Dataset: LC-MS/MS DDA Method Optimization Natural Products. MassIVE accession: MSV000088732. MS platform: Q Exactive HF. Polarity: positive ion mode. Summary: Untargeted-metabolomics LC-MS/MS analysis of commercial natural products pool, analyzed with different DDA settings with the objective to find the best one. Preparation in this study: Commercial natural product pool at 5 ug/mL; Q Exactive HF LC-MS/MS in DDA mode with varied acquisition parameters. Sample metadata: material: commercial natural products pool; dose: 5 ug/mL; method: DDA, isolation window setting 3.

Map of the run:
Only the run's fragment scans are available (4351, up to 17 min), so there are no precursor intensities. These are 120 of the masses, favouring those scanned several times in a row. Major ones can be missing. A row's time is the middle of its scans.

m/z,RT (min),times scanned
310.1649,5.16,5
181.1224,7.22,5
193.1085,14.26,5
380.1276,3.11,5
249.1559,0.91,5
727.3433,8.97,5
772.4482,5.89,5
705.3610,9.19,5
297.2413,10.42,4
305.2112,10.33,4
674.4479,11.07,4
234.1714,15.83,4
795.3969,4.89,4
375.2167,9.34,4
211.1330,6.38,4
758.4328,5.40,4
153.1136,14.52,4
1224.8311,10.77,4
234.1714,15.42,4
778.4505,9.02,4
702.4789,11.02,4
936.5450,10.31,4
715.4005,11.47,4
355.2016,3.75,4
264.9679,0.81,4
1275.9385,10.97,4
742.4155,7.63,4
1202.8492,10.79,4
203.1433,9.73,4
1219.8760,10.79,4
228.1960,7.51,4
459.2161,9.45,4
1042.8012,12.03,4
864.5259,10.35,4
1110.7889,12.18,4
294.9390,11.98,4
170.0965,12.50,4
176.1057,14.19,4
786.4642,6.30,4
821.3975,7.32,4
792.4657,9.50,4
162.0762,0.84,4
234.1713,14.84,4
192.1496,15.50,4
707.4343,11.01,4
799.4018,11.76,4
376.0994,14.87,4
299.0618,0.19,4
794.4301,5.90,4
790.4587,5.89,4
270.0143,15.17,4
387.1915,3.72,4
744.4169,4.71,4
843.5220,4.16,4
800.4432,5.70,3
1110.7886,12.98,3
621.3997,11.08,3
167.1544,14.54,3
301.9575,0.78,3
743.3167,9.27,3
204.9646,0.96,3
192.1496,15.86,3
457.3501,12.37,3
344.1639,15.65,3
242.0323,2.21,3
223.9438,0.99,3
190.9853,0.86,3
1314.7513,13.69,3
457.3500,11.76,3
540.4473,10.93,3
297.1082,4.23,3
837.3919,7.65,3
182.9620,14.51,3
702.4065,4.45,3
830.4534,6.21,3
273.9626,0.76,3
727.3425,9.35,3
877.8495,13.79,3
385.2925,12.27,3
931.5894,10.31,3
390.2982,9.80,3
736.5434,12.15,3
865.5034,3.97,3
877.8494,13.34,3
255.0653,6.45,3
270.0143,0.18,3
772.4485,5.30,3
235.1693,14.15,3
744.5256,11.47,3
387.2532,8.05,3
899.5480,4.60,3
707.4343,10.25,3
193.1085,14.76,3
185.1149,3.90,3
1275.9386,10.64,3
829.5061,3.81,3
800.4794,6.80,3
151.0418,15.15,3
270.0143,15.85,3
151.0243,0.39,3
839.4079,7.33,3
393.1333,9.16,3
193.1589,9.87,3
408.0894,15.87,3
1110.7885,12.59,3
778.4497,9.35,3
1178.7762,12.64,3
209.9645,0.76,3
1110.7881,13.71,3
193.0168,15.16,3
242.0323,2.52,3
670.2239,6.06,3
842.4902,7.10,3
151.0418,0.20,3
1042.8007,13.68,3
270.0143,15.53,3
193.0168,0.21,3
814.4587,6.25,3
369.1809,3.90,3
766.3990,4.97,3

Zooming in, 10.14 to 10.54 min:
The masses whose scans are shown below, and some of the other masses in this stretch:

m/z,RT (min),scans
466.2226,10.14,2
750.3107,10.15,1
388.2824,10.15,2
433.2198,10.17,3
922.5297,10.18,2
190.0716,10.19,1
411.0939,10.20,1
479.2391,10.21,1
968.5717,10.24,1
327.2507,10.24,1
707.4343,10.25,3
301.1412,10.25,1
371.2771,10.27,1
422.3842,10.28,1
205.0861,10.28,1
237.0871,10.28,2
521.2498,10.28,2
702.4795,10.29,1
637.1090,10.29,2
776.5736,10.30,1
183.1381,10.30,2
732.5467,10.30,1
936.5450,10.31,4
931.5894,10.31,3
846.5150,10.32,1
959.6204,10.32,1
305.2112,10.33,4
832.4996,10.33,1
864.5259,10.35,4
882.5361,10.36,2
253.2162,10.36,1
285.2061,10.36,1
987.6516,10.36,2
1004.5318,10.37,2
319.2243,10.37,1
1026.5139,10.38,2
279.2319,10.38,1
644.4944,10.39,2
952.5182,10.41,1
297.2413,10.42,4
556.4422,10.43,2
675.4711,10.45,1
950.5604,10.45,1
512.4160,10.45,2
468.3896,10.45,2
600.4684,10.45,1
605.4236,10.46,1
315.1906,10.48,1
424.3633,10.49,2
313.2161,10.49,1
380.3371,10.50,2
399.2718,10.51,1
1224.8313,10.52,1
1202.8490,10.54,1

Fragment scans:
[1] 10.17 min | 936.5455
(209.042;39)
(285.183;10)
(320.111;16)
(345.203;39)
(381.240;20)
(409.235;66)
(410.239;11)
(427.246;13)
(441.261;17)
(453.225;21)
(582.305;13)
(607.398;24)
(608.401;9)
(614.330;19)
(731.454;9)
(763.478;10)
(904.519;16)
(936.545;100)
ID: Likely Rapamycin, COC1CC2CCC(C)C(O)(O2)C(=O)C(=O)N2CCCCC2C(=O)OC(C(C)CC2CCC(O)C(OC)C2)CC(=O)C(C)C=C(C)C(O)C(OC)C(=O)C(C)CC(C)C=CC=CC=C1C (C51H79NO13, [M+Na]+). Estimated probability 0.70.
Peaks:
- 936.545: precursor
- 904.519: C50H75NNaO12+ (CH4O lost)
- 731.454: C45H63O8+
- 614.330: C32H49NNaO9+
- 607.398: C36H56NaO6+
- 582.305: C31H45NNaO8+
- 453.225: C25H34NaO6+
- 427.246: C24H36NaO5+
- 409.235: C24H34NaO4+
- 381.240: C23H34NaO3+
- 345.203: C19H30NaO4+
- 320.111: C14H19NNaO6+
- 285.183: C17H26NaO2+
- 209.042: C8H10NaO5+
Possible structures for C51H79NO13 [M+Na]+ (probability):
- Rapamycin, COC1CC2CCC(C)C(O)(O2)C(=O)C(=O)N2CCCCC2C(=O)OC(C(C)CC2CCC(O)C(OC)C2)CC(=O)C(C)C=C(C)C(O)C(OC)C(=O)C(C)CC(C)C=CC=CC=C1C 0.70
- COC1CC2CCC(C)C(OC)(O2)C(=O)C(=O)N2CCCCC2C(=O)OC(C(C)CC2CCC(O)C(OC)C2)CC(=O)C(C)C=C(C)C(O)C(OC)C(=O)C(C)CCC=CC=CC=C1C 0.04
- COC1CC2CCC(C)C(O)(O2)C(=O)C(=O)N2CCCCC2C(=O)OC(C(C)CC2CCC(O)C(CO)C2)CC(=O)C(C)=CC(C)C(O)C(OC)C(=O)C(C)CC(C)C=CC=CC=C1C 0.03
- not listed 0.23

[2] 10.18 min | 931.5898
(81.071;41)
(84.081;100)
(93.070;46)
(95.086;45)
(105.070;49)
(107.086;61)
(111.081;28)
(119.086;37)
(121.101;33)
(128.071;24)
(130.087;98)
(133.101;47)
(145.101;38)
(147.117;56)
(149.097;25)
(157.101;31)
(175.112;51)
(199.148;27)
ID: Comes out with scan 1, and together they fit one molecule, C51H79NO13, as [M+Na]+ there and [M+NH4]+ here. Likely Rapamycin, COC1CC2CCC(C)C(O)(O2)C(=O)C(=O)N2CCCCC2C(=O)OC(C(C)CC2CCC(O)C(OC)C2)CC(=O)C(C)C=C(C)C(O)C(OC)C(=O)C(C)CC(C)C=CC=CC=C1C (C51H79NO13, [M+NH4]+). Estimated probability 0.78.
Peaks:
- 199.148: C15H19+
- 175.112: C12H15O+
- 157.101: C12H13+
- 149.097: C10H13O+
- 147.117: C11H15+
- 145.101: C11H13+
- 133.101: C10H13+
- 130.087: C6H12NO2+
- 128.071: C6H10NO2+
- 121.101: C9H13+
- 119.086: C9H11+
- 111.081: C7H11O+
- 107.086: C8H11+
- 105.070: C8H9+
- 95.086: C7H11+
- 93.070: C7H9+
- 84.081: C5H10N+ tetrahydropyridinium (piperidine type)
- 81.071: C6H9+
Possible structures for C51H79NO13 [M+NH4]+ (probability):
- Rapamycin, COC1CC2CCC(C)C(O)(O2)C(=O)C(=O)N2CCCCC2C(=O)OC(C(C)CC2CCC(O)C(OC)C2)CC(=O)C(C)C=C(C)C(O)C(OC)C(=O)C(C)CC(C)C=CC=CC=C1C 0.78
- Seco Rapamycin, COC(CC1CCC(C)C(O)(C(=O)C(=O)N2CCCCC2C(=O)O)O1)C(C)=CC=CC=CC(C)CC(C)C(=O)C(OC)C(O)C(C)=CC(C)C(=O)C=CC(C)CC1CCC(O)C(OC)C1 0.04
- not listed 0.18

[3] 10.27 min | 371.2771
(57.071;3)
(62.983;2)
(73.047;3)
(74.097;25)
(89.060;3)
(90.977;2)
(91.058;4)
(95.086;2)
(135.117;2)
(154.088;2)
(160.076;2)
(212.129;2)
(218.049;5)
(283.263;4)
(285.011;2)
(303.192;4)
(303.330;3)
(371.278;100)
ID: Small ions: 135.117 C10H15+, 95.086 C7H11+, 89.060 C4H9O2+.

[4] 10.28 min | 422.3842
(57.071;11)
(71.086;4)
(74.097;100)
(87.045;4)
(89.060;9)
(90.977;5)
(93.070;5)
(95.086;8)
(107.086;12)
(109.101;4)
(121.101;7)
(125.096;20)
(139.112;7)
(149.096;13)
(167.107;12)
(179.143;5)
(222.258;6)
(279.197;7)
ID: Small ions: 149.096 C10H13O+, 139.112 C9H15O+, 125.096 C8H13O+, 121.101 C9H13+, 107.086 C8H11+, 95.086 C7H11+, 93.070 C7H9+, 89.060 C4H9O2+, 74.097 C4H12N+.

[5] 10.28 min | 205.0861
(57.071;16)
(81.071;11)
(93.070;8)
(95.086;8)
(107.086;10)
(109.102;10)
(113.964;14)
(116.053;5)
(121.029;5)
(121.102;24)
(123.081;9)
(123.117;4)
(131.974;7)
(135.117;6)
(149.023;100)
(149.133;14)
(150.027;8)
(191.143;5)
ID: Tentatively Monobutyl phthalate, CCCCOC(=O)c1ccccc1C(=O)O (C12H14O4, [M+H-H2O]+). Estimated probability 0.55.
Peaks:
- 149.023: C8H5O3+ (C4H8 lost)
- 123.081: C8H11O+ (C4H2O2 lost)
- 121.102: C9H13+ (C3O3 lost)
- 121.029: C7H5O2+ (C5H8O lost)
- 107.086: C8H11+ (C4H2O3 lost)
- 93.070: C7H9+
- 81.071: C6H9+
- 57.071: C4H9+
Possible structures for C12H14O4 [M+H-H2O]+ (probability):
- Monobutyl phthalate, CCCCOC(=O)c1ccccc1C(=O)O 0.55
- not listed 0.45

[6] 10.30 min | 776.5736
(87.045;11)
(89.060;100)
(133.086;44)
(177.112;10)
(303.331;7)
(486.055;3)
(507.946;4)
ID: Best ion formula, uncertain: C38H82NO14+. Estimated probability 0.50.
Peaks:
- 177.112: C8H17O4+
- 133.086: C6H13O3+
- 89.060: C4H9O2+
- 87.045: C4H7O2+
Possible structures for C38H78O14 [M+NH4]+ (probability):
- CCCCCCCCCCCCOCCOCCOCCOCCOCCOCCOCCOCCOCCOCCOCCOCCOCCO 0.42
- not listed 0.58

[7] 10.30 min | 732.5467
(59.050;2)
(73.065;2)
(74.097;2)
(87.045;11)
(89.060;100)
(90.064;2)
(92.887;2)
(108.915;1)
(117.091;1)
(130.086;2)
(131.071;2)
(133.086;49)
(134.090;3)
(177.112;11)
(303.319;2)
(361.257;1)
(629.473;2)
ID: [M+NH4]+ of C36H74O13; a weak lead is CCCCCCCCCCCCOCCOCCOCCOCCOCCOCCOCCOCCOCCOCCOCCOCCO or something close to it. Estimated probability 0.52.
Peaks:
- 177.112: C8H17O4+
- 133.086: C6H13O3+
- 89.060: C4H9O2+
- 87.045: C4H7O2+

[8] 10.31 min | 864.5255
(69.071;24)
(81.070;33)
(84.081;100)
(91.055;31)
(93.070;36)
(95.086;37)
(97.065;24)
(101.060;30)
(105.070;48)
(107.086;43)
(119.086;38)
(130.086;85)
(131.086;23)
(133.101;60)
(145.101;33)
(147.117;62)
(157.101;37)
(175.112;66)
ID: Best ion formula, uncertain: C50H74NO11+. Estimated probability 0.69.
Peaks:
- 175.112: C12H15O+
- 157.101: C12H13+
- 147.117: C11H15+
- 145.101: C11H13+
- 133.101: C10H13+
- 131.086: C10H11+
- 130.086: C6H12NO2+
- 119.086: C9H11+
- 107.086: C8H11+
- 105.070: C8H9+
- 101.060: C5H9O2+
- 97.065: C6H9O+
- 95.086: C7H11+
- 93.070: C7H9+
- 91.055: C7H7+
- 84.081: C5H10N+
- 81.070: C6H9+
- 69.071: C5H9+
Possible structures for C50H77NO13 [M+H-2H2O]+ (probability):
- COC1CC(CC(C)C2CC(=O)C(C)C=C(C)C(O)C(OC)C(=O)C(C)CC(C)C=CC=CC=C(C)C(O)CC3CCC(C)C(O)(O3)C(=O)C(=O)N3CCCCC3C(=O)O2)CCC1O 0.17
- 41-O-demethylrapamycin, COC1CC2CCC(C)C(O)(O2)C(=O)C(=O)N2CCCCC2C(=O)OC(C(C)CC2CCC(O)C(O)C2)CC(=O)C(C)C=C(C)C(O)C(OC)C(=O)C(C)CC(C)C=CC=CC=C1C 0.03
- not listed 0.80

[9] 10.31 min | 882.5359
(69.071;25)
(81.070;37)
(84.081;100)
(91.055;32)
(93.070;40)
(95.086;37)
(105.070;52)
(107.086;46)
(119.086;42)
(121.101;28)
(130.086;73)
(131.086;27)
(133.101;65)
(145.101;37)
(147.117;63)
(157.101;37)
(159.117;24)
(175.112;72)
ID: Best ion formula, uncertain: C50H76NO12+. Estimated probability 0.81.
Peaks:
- 175.112: C12H15O+
- 159.117: C12H15+
- 157.101: C12H13+
- 147.117: C11H15+
- 145.101: C11H13+
- 133.101: C10H13+
- 131.086: C10H11+
- 130.086: C6H12NO2+
- 121.101: C9H13+
- 119.086: C9H11+
- 107.086: C8H11+
- 105.070: C8H9+
- 95.086: C7H11+
- 93.070: C7H9+
- 91.055: C7H7+
- 84.081: C5H10N+
- 81.070: C6H9+
- 69.071: C5H9+
Possible structures (probability):
- COC1CC(CC(C)C2CC(=O)C(C)=CC(C)C(O)C(OC)C(=O)C(C)CC(C)C=CC=CC=C(C)C(O)CC3CCC(C)C(O)(O3)C(=O)C(=O)N3CCCCC3C(=O)O2)CCC1O as [M+H-H2O]+ 0.18
- COC1CC(CC(C)C2CC(=O)C(C)C=C(C)C(O)C(OC)C(=O)C(C)CC(C)C=CC=CC=C(C)C=CC3CCC(C)C(O)(O3)C(=O)C(=O)N3CCCCC3C(=O)O2)CCC1O as [M+H]+ 0.05
- 41-O-demethylrapamycin, COC1CC2CCC(C)C(O)(O2)C(=O)C(=O)N2CCCCC2C(=O)OC(C(C)CC2CCC(O)C(O)C2)CC(=O)C(C)C=C(C)C(O)C(OC)C(=O)C(C)CC(C)C=CC=CC=C1C as [M+H-H2O]+ 0.03
- not listed 0.74

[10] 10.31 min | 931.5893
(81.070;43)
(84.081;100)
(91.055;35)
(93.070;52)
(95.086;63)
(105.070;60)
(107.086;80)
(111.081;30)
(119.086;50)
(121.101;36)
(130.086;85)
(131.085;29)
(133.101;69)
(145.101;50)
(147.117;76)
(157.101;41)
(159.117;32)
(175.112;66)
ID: Appears at about the same time as scan 1, and together they fit one molecule, C51H79NO13, as [M+Na]+ there and [M+NH4]+ here. Likely Rapamycin, COC1CC2CCC(C)C(O)(O2)C(=O)C(=O)N2CCCCC2C(=O)OC(C(C)CC2CCC(O)C(OC)C2)CC(=O)C(C)C=C(C)C(O)C(OC)C(=O)C(C)CC(C)C=CC=CC=C1C (C51H79NO13, [M+NH4]+). Estimated probability 0.78. Class: Peptidomimetics.
Peaks:
- 175.112: C12H15O+
- 159.117: C12H15+
- 157.101: C12H13+
- 147.117: C11H15+
- 145.101: C11H13+
- 133.101: C10H13+
- 131.085: C10H11+
- 130.086: C6H12NO2+
- 121.101: C9H13+
- 119.086: C9H11+
- 111.081: C7H11O+
- 107.086: C8H11+
- 105.070: C8H9+
- 95.086: C7H11+
- 93.070: C7H9+
- 91.055: C7H7+
- 84.081: C5H10N+ tetrahydropyridinium (piperidine type)
- 81.070: C6H9+
Possible structures for C51H79NO13 [M+NH4]+ (probability):
- Rapamycin, COC1CC2CCC(C)C(O)(O2)C(=O)C(=O)N2CCCCC2C(=O)OC(C(C)CC2CCC(O)C(OC)C2)CC(=O)C(C)C=C(C)C(O)C(OC)C(=O)C(C)CC(C)C=CC=CC=C1C 0.78
- Seco Rapamycin, COC(CC1CCC(C)C(O)(C(=O)C(=O)N2CCCCC2C(=O)O)O1)C(C)=CC=CC=CC(C)CC(C)C(=O)C(OC)C(O)C(C)=CC(C)C(=O)C=CC(C)CC1CCC(O)C(OC)C1 0.04
- not listed 0.18

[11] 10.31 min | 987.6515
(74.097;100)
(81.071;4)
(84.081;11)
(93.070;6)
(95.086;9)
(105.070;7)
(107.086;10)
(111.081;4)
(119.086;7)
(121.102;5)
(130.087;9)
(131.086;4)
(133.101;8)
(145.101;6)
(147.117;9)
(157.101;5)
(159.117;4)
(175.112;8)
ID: [M+NH4]+ of C55H87NO13; a weak lead is CCOC1CCC(CC(C)C2CC(=O)C(C)C=C(C)C(OCC)C(OC)C(=O)C(C)CC(C)C=CC=CC=C(C)C(OC)CC3CCC(C)C(O)(O3)C(=O)C(=O)N3CCCCC3C(=O)O2)CC1OC or something close to it. Estimated probability 0.52.
Peaks:
- 175.112: C12H15O+
- 157.101: C12H13+
- 147.117: C11H15+
- 145.101: C11H13+
- 133.101: C10H13+
- 130.087: C6H12NO2+
- 121.102: C9H13+
- 119.086: C9H11+
- 107.086: C8H11+
- 105.070: C8H9+
- 95.086: C7H11+
- 93.070: C7H9+
- 84.081: C5H10N+
- 81.071: C6H9+
- 74.097: C4H12N+
Possible structures for C55H87NO13 [M+NH4]+ (probability):
- CCCCOC1CCC(CC(C)C2CC(=O)C(C)C=C(C)C(O)C(OC)C(=O)C(C)CC(C)C=CC=CC=C(C)C(OC)CC3CCC(C)C(O)(O3)C(=O)C(=O)N3CCCCC3C(=O)O2)CC1OC 0.06
- CCOC1CCC(CC(C)C2CC(=O)C(C)C=C(C)C(OCC)C(OC)C(=O)C(C)CC(C)C=CC=CC=C(C)C(OC)CC3CCC(C)C(O)(O3)C(=O)C(=O)N3CCCCC3C(=O)O2)CC1OC 0.06
- C=C1C(C)CC(C)C=CC=CC=C(C)C(OC)CC2CCC(C)C(O)(O2)C(=O)C(=O)N2CCCCC2C(=O)OC(C(C)CC2CCC(OCCOC)C(OC)C2)CC(=O)C(C)C=C(C)C(O)C1OC 0.05
- CCCOC1CCC(CC(C)C2CC(=O)C(C)C=C(C)C(OC)C(OC)C(=O)C(C)CC(C)C=CC=CC=C(C)C(OC)CC3CCC(C)C(O)(O3)C(=O)C(=O)N3CCCCC3C(=O)O2)CC1OC 0.04
- not listed 0.79

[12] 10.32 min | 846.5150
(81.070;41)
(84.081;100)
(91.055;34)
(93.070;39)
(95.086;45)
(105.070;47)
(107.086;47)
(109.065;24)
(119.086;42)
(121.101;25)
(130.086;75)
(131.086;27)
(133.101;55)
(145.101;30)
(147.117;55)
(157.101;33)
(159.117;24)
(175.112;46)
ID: Small ions: 159.117 C12H15+, 157.101 C12H13+, 147.117 C11H15+, 145.101 C11H13+, 133.101 C10H13+, 131.086 C10H11+, 130.086 C6H12NO2+, 121.101 C9H13+, 119.086 C9H11+, 109.065 C7H9O+, 107.086 C8H11+, 105.070 C8H9+, 95.086 C7H11+, 93.070 C7H9+, 91.055 C7H7+, 84.081 C5H10N+, 81.070 C6H9+. Often a marker: 91.055 (benzyl or tropylium), 84.081 (lysine or pipecolate immonium); isomers are possible.

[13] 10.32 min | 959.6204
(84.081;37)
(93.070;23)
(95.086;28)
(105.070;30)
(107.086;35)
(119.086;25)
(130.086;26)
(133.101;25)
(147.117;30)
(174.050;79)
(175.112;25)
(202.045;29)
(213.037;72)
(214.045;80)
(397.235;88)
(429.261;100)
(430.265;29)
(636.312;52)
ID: C53H87N2O13+; most likely C53H83NO13 as [M+NH4]+. No structure assigned. Estimated probability 0.95.
Peaks:
- 429.261: C21H37N2O7+
- 397.235: C20H33N2O6+
- 175.112: C12H15O+
- 147.117: C11H15+
- 133.101: C10H13+
- 130.086: C6H12NO2+
- 119.086: C9H11+
- 107.086: C8H11+
- 105.070: C8H9+
- 95.086: C7H11+
- 93.070: C7H9+
- 84.081: C5H10N+
Possible structures for C53H83NO13 [M+NH4]+ (probability):
- COC1CC2CCC(C)C(O)(O2)C(=O)C(=O)N2CCCCC2C(=O)OC(C(C)CC2CCC(OC)C(OC)C2)CC(=O)C(C)C=C(C)C(OC)C(OC)C(=O)C(C)CC(C)C=CC=CC=C1C 0.05
- COC1CC(CC(C)C2CC(=O)C(C)C=C(C)C(O)C(OC)C(=O)C(C)CC(C)C=CC=CC=C(C)C(OC(C)C)CC3CCC(C)C(O)(O3)C(=O)C(=O)N3CCCCC3C(=O)O2)CCC1O 0.05
- COC1CC(CC(C)C2CC(=O)C(C)C=C(C)C(O)C(OC)C(=O)C(C)CC(C)C=CC=CC=C(C)C(C)CC3CCC(C)C(O)(O3)C(=O)C(=O)N3CCCCC3C(=O)O2)CCC1OCCO 0.04
- CCOC1CCC(CC(C)C2CC(=O)C(C)C=C(C)C(O)C(OC)C(=O)C(C)CC(C)C=CC=CC=C(C)C(OC)CC3CCC(C)C(O)(O3)C(=O)C(=O)N3CCCCC3C(=O)O2)CC1OC 0.04
- not listed 0.82

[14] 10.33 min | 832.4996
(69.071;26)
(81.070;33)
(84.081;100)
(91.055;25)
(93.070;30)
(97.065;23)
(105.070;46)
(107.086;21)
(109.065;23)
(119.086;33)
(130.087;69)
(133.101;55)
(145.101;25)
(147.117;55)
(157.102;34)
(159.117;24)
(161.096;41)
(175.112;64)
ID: Small ions: 159.117 C12H15+, 157.102 C12H13+, 147.117 C11H15+, 145.101 C11H13+, 133.101 C10H13+, 130.087 C6H12NO2+, 119.086 C9H11+, 109.065 C7H9O+, 107.086 C8H11+, 105.070 C8H9+, 97.065 C6H9O+, 93.070 C7H9+, 91.055 C7H7+, 84.081 C5H10N+, 81.070 C6H9+. Often a marker: 91.055 (benzyl or tropylium), 84.081 (lysine or pipecolate immonium); isomers are possible.

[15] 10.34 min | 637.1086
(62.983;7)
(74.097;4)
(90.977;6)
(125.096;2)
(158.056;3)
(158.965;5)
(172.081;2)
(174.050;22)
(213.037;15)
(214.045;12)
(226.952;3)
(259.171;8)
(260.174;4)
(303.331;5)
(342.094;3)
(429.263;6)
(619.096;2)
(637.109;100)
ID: Small ions: 125.096 C8H13O+, 74.097 C4H12N+.

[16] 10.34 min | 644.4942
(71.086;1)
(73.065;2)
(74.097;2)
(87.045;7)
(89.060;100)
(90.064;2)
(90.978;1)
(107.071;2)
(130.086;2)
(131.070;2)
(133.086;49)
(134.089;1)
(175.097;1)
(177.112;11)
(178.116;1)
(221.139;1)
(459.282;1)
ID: C32H70NO11+; most likely C32H66O11 as [M+NH4]+. No structure assigned. Estimated probability 0.89.
Peaks:
- 177.112: C8H17O4+
- 133.086: C6H13O3+
- 89.060: C4H9O2+
- 87.045: C4H7O2+
Possible structures for C32H66O11 [M+NH4]+ (probability):
- CCCCCCCCCCCCOCCOCCOCCOCCOCCOCCOCCOCCOCCOCCO 0.37
- CC(C)CC(C)CC(CC(C)C)OCCOCCOCCOCCOCCOCCOCCOCCOCCOCCO 0.06
- CCCCCCCCCCC(C)OCCOCCOCCOCCOCCOCCOCCOCCOCCOCCO (in silico) 0.04
- not listed 0.53

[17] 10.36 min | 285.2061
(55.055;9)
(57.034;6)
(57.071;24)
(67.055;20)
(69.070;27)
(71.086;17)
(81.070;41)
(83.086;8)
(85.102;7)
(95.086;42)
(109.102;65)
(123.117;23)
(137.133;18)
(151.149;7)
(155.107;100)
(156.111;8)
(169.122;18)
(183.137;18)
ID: Ion formula C16H29O4+; adduct and structure open. This scan alone may not settle the call. Estimated probability 0.96.
Peaks:
- 183.137: C11H19O2+
- 169.122: C10H17O2+
- 155.107: C9H15O2+
- 151.149: C11H19+
- 137.133: C10H17+
- 123.117: C9H15+
- 109.102: C8H13+
- 95.086: C7H11+
- 85.102: C6H13+
- 83.086: C6H11+
- 81.070: C6H9+
- 71.086: C5H11+
- 69.070: C5H9+
- 67.055: C5H7+
- 57.071: C4H9+
- 57.034: C3H5O+
- 55.055: C4H7+

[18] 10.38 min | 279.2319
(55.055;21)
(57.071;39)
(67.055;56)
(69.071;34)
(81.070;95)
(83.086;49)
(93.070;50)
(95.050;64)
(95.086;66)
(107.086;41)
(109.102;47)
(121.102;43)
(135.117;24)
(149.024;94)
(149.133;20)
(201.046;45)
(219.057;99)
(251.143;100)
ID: Ion formula C18H31O2+; adduct and structure open. Estimated probability 1.00.
Peaks:
- 149.133: C11H17+
- 135.117: C10H15+
- 121.102: C9H13+
- 109.102: C8H13+
- 107.086: C8H11+
- 95.086: C7H11+
- 95.050: C6H7O+
- 93.070: C7H9+
- 83.086: C6H11+
- 81.070: C6H9+
- 69.071: C5H9+
- 67.055: C5H7+
- 57.071: C4H9+
- 55.055: C4H7+

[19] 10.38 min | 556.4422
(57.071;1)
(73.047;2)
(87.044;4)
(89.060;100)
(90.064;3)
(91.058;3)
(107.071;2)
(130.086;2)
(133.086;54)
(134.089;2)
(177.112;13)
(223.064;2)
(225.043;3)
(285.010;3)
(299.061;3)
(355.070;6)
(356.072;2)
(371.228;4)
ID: [M+NH4]+ of C28H58O9; probably Octaethylene glycol monododecyl ether, CCCCCCCCCCCCOCCOCCOCCOCCOCCOCCOCCOCCO or a near isomer. Estimated probability 0.72. Class: Organooxygen compounds.
Peaks:
- 177.112: C8H17O4+
- 133.086: C6H13O3+
- 89.060: C4H9O2+

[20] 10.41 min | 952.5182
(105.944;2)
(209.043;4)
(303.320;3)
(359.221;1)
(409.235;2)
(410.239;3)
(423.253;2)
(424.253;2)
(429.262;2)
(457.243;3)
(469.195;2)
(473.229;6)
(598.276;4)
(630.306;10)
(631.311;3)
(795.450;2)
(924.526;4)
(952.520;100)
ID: Best ion formula, uncertain: C51H79KNO13+. This scan alone may not settle the call. Estimated probability 0.84.
Peaks:
- 952.520: precursor
- 924.526: C50H79KNO12+ (CO lost)
- 795.450: C49H63O9+
- 630.306: C32H49KNO9+
- 598.276: C28H47KO11+•
- 457.243: C23H37O9+
- 429.262: C21H42KO6+
- 424.253: C29H37K+•
- 423.253: C27H35O4+
- 410.239: C18H36NO9+
- 409.235: C21H38KO5+
- 359.221: C17H36KO5+

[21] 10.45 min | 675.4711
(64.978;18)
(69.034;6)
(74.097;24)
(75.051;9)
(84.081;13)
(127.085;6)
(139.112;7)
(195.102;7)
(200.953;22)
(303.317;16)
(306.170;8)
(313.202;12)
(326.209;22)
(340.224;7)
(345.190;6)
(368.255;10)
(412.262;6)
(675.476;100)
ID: Small ions: 139.112 C9H15O+, 84.081 C5H10N+, 69.034 C4H5O+. Often a marker: 84.081 (lysine or pipecolate immonium); isomers are possible.

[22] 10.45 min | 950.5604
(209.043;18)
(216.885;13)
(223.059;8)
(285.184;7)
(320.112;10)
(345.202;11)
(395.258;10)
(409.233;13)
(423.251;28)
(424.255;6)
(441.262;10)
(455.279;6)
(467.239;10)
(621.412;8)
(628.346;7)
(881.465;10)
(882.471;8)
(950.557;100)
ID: C52H81NNaO13+; most likely C52H81NO13 as [M+Na]+. No structure assigned. Estimated probability 0.94.
Peaks:
- 950.557: precursor
- 628.346: C33H51NNaO9+
- 467.239: C35H31O+
- 455.279: C26H40NaO5+
- 441.262: C25H38NaO5+
- 423.251: C25H36NaO4+
- 395.258: C26H35O3+
- 285.184: C17H26NaO2+
- 223.059: C9H12NaO5+
- 209.043: C8H10NaO5+
Possible structures for C52H81NO13 [M+Na]+ (probability):
- COC1CC2CCC(C)C(O)(O2)C(=O)C(=O)N2CCCCC2C(=O)OC(C(C)CC2CCC(O)C(OC)C2)CC(=O)C(C)C=C(C)C(OC)C(OC)C(=O)C(C)CC(C)C=CC=CC=C1C 0.05
- COC1CC2CCC(C)C(O)(O2)C(=O)C(=O)N2CCCCC2C(=O)OC(C(C)CC2CCC(O)C(OC)C2)CC(=O)C(C)=CC(C)C(O)C(OC)C(=O)C(C)CCC(C)C=CC=CC=C1C 0.04
- Homorapamycin B, CCC1C=CC=CC=C(C)C(OC)CC2CCC(C)C(O)(O2)C(=O)C(=O)N2CCCCC2C(=O)OC(C(C)CC2CCC(O)C(OC)C2)CC(=O)C(C)C=C(C)C(O)C(OC)C(=O)C(C)C1 0.03
- not listed 0.88

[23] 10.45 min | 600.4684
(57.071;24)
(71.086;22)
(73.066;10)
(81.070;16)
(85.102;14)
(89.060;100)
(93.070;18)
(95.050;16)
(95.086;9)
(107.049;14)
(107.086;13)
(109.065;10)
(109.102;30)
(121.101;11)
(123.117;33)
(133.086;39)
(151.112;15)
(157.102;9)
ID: [M+NH4]+ of C30H62O10; a weak lead is Polidocanol, CCCCCCCCCCCCOCCOCCOCCOCCOCCOCCOCCOCCOCCO or something close to it. Estimated probability 0.58.
Peaks:
- 157.102: C12H13+
- 151.112: C10H15O+
- 133.086: C6H13O3+
- 123.117: C9H15+
- 121.101: C9H13+
- 109.102: C8H13+
- 109.065: C7H9O+
- 107.086: C8H11+
- 107.049: C7H7O+
- 95.086: C7H11+
- 95.050: C6H7O+
- 93.070: C7H9+
- 89.060: C4H9O2+
- 85.102: C6H13+
- 81.070: C6H9+
- 73.066: C4H9O+
- 71.086: C5H11+
- 57.071: C4H9+

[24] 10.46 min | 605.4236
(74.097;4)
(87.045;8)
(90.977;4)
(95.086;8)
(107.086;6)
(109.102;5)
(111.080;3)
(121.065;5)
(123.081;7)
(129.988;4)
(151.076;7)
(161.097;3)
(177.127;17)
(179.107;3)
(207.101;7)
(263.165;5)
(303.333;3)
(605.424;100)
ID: Comes out with scan 23, and together they fit one molecule, C30H62O10, as [M+NH4]+ there and [M+Na]+ here. [M+Na]+ of C30H62O10; probably Polidocanol, CCCCCCCCCCCCOCCOCCOCCOCCOCCOCCOCCOCCOCCO or a near isomer. Another ion of the same compound would help confirm this. Estimated probability 0.71.
Peaks:
- 605.424: precursor
- 263.165: C16H23O3+
- 207.101: C12H15O3+
- 179.107: C11H15O2+
- 177.127: C12H17O+
- 161.097: C11H13O+
- 151.076: C9H11O2+
- 123.081: C8H11O+
- 121.065: C8H9O+
- 111.080: C7H11O+
- 109.102: C8H13+
- 107.086: C8H11+
- 95.086: C7H11+
- 87.045: C4H7O2+

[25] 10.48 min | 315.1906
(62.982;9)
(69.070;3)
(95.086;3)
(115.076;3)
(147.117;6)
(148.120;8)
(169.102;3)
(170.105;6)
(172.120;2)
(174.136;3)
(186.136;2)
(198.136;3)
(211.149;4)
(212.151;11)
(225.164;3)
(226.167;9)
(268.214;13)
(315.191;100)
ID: Small ions: 174.136 C6H16N5O+, 169.102 C13H13+, 147.117 C11H15+, 115.076 C6H11O2+, 95.086 C7H11+, 69.070 C5H9+.

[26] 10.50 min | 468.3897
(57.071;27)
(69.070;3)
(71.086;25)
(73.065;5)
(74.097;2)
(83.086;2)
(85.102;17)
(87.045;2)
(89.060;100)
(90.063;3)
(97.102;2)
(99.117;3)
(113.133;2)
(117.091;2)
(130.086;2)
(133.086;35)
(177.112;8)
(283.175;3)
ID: [M+NH4]+ of C24H50O7; a weak lead is Hexaethylene glycol monododecyl ether, CCCCCCCCCCCCOCCOCCOCCOCCOCCOCCO or something close to it. Estimated probability 0.57.
Peaks:
- 85.102: C6H13+
- 73.065: C4H9O+
- 71.086: C5H11+
- 57.071: C4H9+

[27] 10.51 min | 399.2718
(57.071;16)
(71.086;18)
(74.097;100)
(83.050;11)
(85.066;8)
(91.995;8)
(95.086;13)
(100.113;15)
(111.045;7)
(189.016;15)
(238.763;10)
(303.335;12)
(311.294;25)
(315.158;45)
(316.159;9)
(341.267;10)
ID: Small ions: 111.045 C6H7O2+, 100.113 C6H14N+, 95.086 C7H11+, 83.050 C5H7O+, 74.097 C4H12N+.

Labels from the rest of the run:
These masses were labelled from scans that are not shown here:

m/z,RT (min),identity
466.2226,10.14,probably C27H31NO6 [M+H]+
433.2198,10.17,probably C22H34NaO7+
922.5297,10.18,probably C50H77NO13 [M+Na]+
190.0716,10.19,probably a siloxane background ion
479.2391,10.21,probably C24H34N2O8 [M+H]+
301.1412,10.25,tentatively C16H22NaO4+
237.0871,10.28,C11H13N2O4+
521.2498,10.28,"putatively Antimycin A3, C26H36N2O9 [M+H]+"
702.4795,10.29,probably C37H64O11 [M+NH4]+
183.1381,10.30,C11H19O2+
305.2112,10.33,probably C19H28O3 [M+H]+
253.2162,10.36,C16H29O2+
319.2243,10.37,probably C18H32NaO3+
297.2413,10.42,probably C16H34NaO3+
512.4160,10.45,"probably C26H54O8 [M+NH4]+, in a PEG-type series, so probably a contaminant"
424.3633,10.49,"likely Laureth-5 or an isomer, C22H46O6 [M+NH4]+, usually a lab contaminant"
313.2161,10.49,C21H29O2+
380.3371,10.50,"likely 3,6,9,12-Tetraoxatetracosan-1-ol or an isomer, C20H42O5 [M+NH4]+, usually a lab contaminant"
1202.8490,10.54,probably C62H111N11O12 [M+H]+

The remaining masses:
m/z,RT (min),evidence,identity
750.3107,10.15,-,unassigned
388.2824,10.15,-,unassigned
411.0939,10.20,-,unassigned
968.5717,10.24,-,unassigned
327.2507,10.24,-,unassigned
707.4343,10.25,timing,probably [M+Na]+ of the molecule that gives 702.4795 (C37H64O11)
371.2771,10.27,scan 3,unassigned
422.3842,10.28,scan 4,unassigned
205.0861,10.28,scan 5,"tentatively Monobutyl phthalate, C12H14O4 [M+H-H2O]+, usually a lab contaminant"
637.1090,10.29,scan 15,unassigned
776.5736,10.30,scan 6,tentatively C38H82NO14+
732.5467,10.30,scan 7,"tentatively CCCCCCCCCCCCOCCOCCOCCOCCOCCOCCOCCOCCOCCOCCOCCOCCO or an isomer, C36H74O13 [M+NH4]+, usually a lab contaminant"
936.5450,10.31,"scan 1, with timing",probably [M+Na]+ of the molecule that gives 931.5894 (likely Rapamycin)
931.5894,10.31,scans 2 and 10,"likely Rapamycin, C51H79NO13 [M+NH4]+"
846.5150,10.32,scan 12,unassigned
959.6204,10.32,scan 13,probably C53H83NO13 [M+NH4]+
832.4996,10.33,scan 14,unassigned
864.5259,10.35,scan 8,tentatively C50H74NO11+
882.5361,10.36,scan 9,tentatively C50H76NO12+
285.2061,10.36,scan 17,probably C16H29O4+
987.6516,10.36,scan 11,"tentatively CCOC1CCC(CC(C)C2CC(=O)C(C)C=C(C)C(OCC)C(OC)C(=O)C(C)CC(C)C=CC=CC=C(C)C(OC)CC3CCC(C)C(O)(O3)C(=O)C(=O)N3CCCCC3C(=O)O2)CC1OC or an isomer, C55H87NO13 [M+NH4]+"
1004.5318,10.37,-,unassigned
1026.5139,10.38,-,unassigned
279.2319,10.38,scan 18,C18H31O2+
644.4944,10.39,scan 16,"probably C32H66O11 [M+NH4]+, in a PEG-type series, so probably a contaminant"
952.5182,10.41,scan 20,tentatively C51H79KNO13+
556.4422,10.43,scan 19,"likely Octaethylene glycol monododecyl ether or an isomer, C28H58O9 [M+NH4]+, usually a lab contaminant"
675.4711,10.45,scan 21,unassigned
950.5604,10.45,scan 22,probably C52H81NO13 [M+Na]+
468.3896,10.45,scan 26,"tentatively Hexaethylene glycol monododecyl ether or an isomer, C24H50O7 [M+NH4]+, usually a lab contaminant"
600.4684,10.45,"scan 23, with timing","probably [M+NH4]+ of the molecule that gives 605.4236 (likely Polidocanol or an isomer), usually a lab contaminant"
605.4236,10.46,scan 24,"likely Polidocanol or an isomer, C30H62O10 [M+Na]+, usually a lab contaminant"
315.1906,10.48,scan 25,unassigned
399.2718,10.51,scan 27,unassigned
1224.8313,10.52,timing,probably [M+Na]+ of the molecule that gives 1202.8490 (C62H111N11O12)

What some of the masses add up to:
- At 10.29 min, 2 masses probably come from one molecule, C37H64O11: 702.4795 [M+NH4]+ and 707.4343 [M+Na]+.
- At 10.31 min, 2 masses probably come from one molecule, likely Rapamycin (C51H79NO13): 931.5894 [M+NH4]+ and 936.5450 [M+Na]+.
- At 10.46 min, 2 masses probably come from one molecule, likely Polidocanol or an isomer (C30H62O10), usually a lab contaminant: 605.4236 [M+Na]+ and 600.4684 [M+NH4]+.
- At 10.54 min, 2 masses probably come from one molecule, C62H111N11O12: 1202.8490 [M+H]+ and 1224.8313 [M+Na]+.